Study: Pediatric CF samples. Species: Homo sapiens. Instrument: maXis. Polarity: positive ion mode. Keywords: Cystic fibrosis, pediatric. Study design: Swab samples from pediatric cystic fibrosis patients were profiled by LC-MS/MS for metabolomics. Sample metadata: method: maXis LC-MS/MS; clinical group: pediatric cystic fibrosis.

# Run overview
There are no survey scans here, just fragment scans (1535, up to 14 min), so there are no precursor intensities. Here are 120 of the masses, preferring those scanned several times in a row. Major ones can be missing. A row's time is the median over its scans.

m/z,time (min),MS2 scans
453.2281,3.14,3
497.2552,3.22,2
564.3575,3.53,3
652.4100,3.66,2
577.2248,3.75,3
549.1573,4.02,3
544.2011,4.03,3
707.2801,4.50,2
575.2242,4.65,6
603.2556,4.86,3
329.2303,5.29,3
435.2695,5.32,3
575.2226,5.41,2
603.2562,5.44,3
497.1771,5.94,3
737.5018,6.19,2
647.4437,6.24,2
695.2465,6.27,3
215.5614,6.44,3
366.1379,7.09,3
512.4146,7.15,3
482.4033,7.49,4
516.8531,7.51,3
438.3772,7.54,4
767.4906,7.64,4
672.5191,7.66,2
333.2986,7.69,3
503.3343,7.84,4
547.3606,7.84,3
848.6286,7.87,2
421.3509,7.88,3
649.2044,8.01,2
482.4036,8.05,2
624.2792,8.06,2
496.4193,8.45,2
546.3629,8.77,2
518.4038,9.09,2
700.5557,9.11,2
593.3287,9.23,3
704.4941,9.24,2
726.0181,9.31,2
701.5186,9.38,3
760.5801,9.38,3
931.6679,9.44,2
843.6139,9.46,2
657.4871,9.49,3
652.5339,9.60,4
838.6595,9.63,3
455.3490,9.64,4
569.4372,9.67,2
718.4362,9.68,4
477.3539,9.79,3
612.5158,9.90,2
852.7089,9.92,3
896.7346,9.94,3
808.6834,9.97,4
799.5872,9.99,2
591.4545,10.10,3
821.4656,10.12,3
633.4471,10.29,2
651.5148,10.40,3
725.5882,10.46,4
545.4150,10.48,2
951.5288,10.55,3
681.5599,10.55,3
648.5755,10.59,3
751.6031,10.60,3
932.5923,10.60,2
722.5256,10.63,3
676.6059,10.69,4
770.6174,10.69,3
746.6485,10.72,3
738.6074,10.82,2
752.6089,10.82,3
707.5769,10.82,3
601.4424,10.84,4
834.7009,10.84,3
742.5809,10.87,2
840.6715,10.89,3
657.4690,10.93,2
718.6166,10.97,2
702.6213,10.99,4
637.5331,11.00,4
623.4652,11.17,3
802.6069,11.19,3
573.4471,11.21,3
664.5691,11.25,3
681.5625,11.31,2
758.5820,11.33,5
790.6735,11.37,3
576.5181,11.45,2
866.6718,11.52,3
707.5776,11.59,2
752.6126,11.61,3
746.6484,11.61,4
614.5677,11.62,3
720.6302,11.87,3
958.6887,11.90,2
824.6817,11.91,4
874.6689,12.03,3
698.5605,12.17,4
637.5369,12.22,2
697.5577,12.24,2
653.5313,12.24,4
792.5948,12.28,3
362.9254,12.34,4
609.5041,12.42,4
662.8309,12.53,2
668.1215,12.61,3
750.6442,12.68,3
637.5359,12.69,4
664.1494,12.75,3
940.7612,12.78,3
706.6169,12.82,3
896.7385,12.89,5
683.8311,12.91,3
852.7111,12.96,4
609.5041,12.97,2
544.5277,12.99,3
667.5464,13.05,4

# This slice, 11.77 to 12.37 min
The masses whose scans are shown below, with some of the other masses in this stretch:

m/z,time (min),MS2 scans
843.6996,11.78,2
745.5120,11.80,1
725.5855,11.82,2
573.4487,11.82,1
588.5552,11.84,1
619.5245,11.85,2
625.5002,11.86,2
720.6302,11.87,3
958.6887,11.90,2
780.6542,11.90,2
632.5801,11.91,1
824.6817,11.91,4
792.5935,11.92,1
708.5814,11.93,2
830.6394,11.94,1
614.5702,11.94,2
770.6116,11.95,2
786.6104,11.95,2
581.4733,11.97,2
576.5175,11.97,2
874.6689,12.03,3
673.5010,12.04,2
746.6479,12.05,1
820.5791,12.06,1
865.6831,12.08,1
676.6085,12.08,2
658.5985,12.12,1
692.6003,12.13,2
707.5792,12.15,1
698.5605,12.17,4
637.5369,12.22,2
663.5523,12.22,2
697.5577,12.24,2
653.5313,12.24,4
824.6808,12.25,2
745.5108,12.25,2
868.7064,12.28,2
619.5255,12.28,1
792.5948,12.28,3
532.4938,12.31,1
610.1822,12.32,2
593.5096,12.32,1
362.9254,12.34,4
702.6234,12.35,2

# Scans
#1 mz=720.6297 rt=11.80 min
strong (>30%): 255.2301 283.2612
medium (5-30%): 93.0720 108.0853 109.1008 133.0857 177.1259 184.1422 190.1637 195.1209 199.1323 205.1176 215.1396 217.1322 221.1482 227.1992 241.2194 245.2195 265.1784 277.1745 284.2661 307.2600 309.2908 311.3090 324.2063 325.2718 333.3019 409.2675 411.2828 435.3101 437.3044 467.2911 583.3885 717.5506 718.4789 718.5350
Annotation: Low-mass fragments fit 133.0857 C6H13O3+, 109.1008 C8H13+. Formula: undetermined. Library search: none.

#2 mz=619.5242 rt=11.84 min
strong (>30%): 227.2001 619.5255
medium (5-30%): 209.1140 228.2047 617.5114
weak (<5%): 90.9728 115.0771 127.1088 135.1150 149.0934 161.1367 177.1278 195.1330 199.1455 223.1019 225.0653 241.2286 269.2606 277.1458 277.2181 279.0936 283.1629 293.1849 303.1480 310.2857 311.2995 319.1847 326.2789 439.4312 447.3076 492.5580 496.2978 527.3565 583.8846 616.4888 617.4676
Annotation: Ion formula probably C39H71O5+.
Annotated peaks: m/z 227.2001 C14H27O2+; m/z 619.5255 C39H71O5+ (precursor)

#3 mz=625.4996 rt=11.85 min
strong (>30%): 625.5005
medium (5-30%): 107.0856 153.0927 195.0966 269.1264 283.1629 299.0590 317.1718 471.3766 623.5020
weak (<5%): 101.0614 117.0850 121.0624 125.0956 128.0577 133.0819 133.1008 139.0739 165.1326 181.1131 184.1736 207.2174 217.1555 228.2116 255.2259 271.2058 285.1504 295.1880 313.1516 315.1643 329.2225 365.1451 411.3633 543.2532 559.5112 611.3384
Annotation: Low-mass fragments fit 133.1008 C10H13+, 107.0856 C8H11+. Formula: undetermined. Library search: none.

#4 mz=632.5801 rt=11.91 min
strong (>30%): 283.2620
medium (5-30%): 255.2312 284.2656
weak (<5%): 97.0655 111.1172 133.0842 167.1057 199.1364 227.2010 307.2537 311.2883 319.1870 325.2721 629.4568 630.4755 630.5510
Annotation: [M+NH4]+ of C37H74O6; a weak lead is CCCCCCCCCCCCCCCC(=O)OCCOCCOCCOCCOCCCCCCCCCCCCC or something close to it. Confidence 0.51.
Structure candidates for C37H74O6 [M+NH4]+, most likely first: 39% CCCCCCCCCCCCCCCC(=O)OCCOCCOCCOCCOCCCCCCCCCCCCC; 61% none of these
Annotated peaks: m/z 255.2312 C16H31O2+; m/z 283.2620 C18H35O2+

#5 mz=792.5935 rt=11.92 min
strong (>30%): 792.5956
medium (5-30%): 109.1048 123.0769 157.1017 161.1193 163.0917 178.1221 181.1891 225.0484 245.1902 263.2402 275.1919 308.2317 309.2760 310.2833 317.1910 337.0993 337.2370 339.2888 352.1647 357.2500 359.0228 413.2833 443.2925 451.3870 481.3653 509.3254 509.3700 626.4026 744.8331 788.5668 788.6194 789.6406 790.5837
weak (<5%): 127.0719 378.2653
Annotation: The ion is C44H83NNaO9+. Another ion of the same compound would help confirm this.

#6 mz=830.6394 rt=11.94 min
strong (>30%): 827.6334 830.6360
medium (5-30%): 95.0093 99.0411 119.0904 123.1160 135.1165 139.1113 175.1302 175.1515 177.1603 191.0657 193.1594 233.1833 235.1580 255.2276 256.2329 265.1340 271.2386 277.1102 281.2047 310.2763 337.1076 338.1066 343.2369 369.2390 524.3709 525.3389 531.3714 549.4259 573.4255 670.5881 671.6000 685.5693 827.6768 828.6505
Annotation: Low-mass fragments fit 135.1165 C10H15+, 123.1160 C9H15+. Formula: undetermined. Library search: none.

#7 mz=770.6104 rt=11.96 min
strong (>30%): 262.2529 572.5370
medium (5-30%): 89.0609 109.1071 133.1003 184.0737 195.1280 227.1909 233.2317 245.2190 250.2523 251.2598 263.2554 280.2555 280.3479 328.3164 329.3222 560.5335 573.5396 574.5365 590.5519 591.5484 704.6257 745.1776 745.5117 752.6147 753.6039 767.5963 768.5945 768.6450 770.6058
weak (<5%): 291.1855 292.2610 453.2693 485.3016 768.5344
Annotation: Ion C44H84NO9+, likely [M+H]+ of C44H83NO9; structure open. Confidence 0.93. Likely class: Sphingolipids.
Annotated peaks: m/z 133.1003 C10H13+; m/z 250.2523 C17H32N+; m/z 262.2529 C18H32N+; m/z 572.5370 C38H70NO2+; m/z 574.5365 C34H72NO5+; m/z 590.5519 C38H72NO3+; m/z 591.5484 C42H71O+; m/z 770.6058 C44H84NO9+ (precursor)

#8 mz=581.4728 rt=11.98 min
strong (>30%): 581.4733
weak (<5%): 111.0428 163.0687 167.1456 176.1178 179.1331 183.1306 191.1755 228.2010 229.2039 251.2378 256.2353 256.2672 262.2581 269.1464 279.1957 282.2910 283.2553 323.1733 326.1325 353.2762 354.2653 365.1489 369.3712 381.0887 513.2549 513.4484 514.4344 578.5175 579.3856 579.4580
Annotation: The ion is C33H66NaO6+. Another ion of the same compound would help confirm this.

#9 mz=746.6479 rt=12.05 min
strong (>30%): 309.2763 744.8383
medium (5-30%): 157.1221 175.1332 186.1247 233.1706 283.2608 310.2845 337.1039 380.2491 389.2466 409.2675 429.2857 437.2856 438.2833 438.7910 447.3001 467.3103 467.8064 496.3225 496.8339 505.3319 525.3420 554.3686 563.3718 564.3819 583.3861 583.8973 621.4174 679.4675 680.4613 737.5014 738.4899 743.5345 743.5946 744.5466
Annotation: Low-mass fragments fit 157.1221 C9H17O2+. Formula: undetermined. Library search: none.

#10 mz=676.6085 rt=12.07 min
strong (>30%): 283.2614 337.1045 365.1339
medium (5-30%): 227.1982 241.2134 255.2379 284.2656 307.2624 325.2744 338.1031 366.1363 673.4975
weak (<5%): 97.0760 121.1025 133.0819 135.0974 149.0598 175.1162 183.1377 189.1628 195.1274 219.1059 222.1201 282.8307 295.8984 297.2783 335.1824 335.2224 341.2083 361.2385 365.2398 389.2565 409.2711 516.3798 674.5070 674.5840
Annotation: Ion formula probably C39H82NO7+.

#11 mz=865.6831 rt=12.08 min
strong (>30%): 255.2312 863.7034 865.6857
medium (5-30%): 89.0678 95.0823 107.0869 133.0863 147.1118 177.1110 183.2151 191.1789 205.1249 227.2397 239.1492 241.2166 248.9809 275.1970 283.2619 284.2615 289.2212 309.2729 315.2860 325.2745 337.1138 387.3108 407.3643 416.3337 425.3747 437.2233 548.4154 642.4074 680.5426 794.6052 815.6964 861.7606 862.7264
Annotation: Low-mass fragments fit 147.1118 C6H15N2O2+, 133.0863 C6H13O3+. Possible markers: 133.0863 (polyethylene glycol unit). Formula: undetermined. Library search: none.

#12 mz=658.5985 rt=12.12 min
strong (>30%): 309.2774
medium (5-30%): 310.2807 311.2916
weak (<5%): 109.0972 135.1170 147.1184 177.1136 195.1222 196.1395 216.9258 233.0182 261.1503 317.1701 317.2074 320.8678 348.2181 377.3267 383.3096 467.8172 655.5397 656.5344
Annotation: Ion formula probably C39H80NO6+. Confidence 0.59.
Structure candidates for C39H76O6 [M+NH4]+, most likely first: 15% CCCCCCCCC=CCCCCCCCC(=O)OCCOCCOCCOCCOCCCCCCCCCCCCC (in silico); 85% none of these
Annotated peaks: m/z 309.2774 C20H37O2+

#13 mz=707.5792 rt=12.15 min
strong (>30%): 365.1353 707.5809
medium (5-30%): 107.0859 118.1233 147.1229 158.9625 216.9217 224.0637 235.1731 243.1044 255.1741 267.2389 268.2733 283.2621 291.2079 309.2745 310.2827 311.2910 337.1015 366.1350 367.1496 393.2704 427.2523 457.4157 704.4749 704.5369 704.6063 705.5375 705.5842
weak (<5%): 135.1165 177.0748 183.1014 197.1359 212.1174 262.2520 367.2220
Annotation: Low-mass fragments fit 147.1229 C5H15N4O+, 135.1165 C10H15+, 107.0859 C8H11+. Formula: undetermined. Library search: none.

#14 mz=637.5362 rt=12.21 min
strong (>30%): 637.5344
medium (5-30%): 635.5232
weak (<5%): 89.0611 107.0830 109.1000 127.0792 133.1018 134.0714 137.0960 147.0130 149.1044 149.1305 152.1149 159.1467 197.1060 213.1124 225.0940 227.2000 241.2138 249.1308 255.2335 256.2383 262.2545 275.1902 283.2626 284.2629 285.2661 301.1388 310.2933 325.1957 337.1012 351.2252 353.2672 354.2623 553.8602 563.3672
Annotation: Ion formula probably C39H73O6+. A better scan would help confirm this.

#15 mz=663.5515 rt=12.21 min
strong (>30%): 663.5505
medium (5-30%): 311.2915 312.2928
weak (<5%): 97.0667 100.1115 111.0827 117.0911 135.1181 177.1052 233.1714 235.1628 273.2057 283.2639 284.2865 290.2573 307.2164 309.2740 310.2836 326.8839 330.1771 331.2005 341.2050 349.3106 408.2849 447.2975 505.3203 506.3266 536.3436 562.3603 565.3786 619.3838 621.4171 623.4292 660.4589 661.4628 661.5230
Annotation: Ion formula probably C41H75O6+. A better scan would help confirm this.

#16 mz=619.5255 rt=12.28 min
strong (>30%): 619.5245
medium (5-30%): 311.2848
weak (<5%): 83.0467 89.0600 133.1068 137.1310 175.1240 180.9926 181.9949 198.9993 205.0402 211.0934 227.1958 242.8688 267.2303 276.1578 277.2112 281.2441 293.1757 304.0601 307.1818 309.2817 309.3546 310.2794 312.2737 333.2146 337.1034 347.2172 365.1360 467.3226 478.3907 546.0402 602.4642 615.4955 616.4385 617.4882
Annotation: Ion formula probably C39H71O5+. A better scan would help confirm this.

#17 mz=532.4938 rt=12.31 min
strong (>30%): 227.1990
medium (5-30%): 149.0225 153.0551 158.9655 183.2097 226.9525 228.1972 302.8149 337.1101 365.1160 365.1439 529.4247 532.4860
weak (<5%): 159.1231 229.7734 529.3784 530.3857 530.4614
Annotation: [M+NH4]+ of C31H62O5; a weak lead is 2-[2-(2-tridecoxyethoxy)ethoxy]ethyl dodecanoate, CCCCCCCCCCCCCOCCOCCOCCOC(=O)CCCCCCCCCCC or something close to it. A better scan would help confirm this. Confidence 0.52.
Annotated peaks: m/z 183.2097 C13H27+; m/z 227.1990 C14H27O2+; m/z 532.4860 C31H66NO5+ (precursor)

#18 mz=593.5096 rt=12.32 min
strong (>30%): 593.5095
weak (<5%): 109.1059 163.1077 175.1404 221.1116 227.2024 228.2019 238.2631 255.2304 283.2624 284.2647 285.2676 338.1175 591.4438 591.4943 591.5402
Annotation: Ion formula probably C35H70NaO5+. Another ion of the same compound would help confirm this.

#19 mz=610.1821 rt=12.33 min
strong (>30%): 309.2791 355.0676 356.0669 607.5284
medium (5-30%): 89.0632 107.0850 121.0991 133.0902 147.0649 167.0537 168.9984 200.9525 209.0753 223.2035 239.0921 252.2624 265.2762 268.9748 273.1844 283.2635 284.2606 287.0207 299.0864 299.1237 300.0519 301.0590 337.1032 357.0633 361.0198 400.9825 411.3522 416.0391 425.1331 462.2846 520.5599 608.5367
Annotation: Likely siloxane background ion. A better scan would help confirm this. Confidence 0.93.

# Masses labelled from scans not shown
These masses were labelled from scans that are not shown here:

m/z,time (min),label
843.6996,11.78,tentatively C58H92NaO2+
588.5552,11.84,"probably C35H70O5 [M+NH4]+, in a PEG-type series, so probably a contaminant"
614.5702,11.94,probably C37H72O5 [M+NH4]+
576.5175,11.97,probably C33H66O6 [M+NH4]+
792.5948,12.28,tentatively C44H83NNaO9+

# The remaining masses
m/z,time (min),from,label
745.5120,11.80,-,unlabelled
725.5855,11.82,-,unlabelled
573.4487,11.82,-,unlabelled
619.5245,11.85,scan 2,tentatively C39H71O5+
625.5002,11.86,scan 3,unlabelled
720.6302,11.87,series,"likely an ethoxylated polymer, one of a series 44.026 Da apart in neutral mass"
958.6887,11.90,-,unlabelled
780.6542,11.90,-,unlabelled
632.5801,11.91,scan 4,"tentatively CCCCCCCCCCCCCCCC(=O)OCCOCCOCCOCCOCCCCCCCCCCCCC or an isomer, C37H74O6 [M+NH4]+, usually a lab contaminant"
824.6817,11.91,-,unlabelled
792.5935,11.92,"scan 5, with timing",probably [M+Na]+ of the molecule that gives 770.6116 (C44H83NO9)
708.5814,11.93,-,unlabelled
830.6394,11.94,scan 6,unlabelled
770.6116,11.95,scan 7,probably C44H83NO9 [M+H]+
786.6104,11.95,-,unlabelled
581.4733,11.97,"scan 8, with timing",probably [M+Na]+ of the molecule that gives 576.5175 (C33H66O6)
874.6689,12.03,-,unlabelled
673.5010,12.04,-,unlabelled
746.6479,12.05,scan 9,unlabelled
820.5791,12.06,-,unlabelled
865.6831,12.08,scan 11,unlabelled
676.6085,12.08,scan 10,"tentatively C39H82NO7+, in a PEG-type series, so probably a contaminant"
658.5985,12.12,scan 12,tentatively C39H80NO6+
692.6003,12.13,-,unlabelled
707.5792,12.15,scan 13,unlabelled
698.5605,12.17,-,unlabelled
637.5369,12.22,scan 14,tentatively C39H73O6+
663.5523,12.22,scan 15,tentatively C41H75O6+
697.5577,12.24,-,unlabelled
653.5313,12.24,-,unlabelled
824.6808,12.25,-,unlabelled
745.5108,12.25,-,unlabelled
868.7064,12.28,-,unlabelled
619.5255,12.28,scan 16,tentatively C39H71O5+
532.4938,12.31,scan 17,"tentatively 2-[2-(2-tridecoxyethoxy)ethoxy]ethyl dodecanoate or an isomer, C31H62O5 [M+NH4]+, usually a lab contaminant"
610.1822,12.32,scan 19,probably a siloxane background ion
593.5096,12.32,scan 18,tentatively C35H70NaO5+
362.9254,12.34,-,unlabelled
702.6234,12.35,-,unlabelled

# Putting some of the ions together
- At 11.95 min, 2 masses probably come from one molecule, C44H83NO9: 770.6116 [M+H]+ and 792.5935 [M+Na]+.
- At 11.97 min, 2 masses probably come from one molecule, C33H66O6: 576.5175 [M+NH4]+ and 581.4733 [M+Na]+.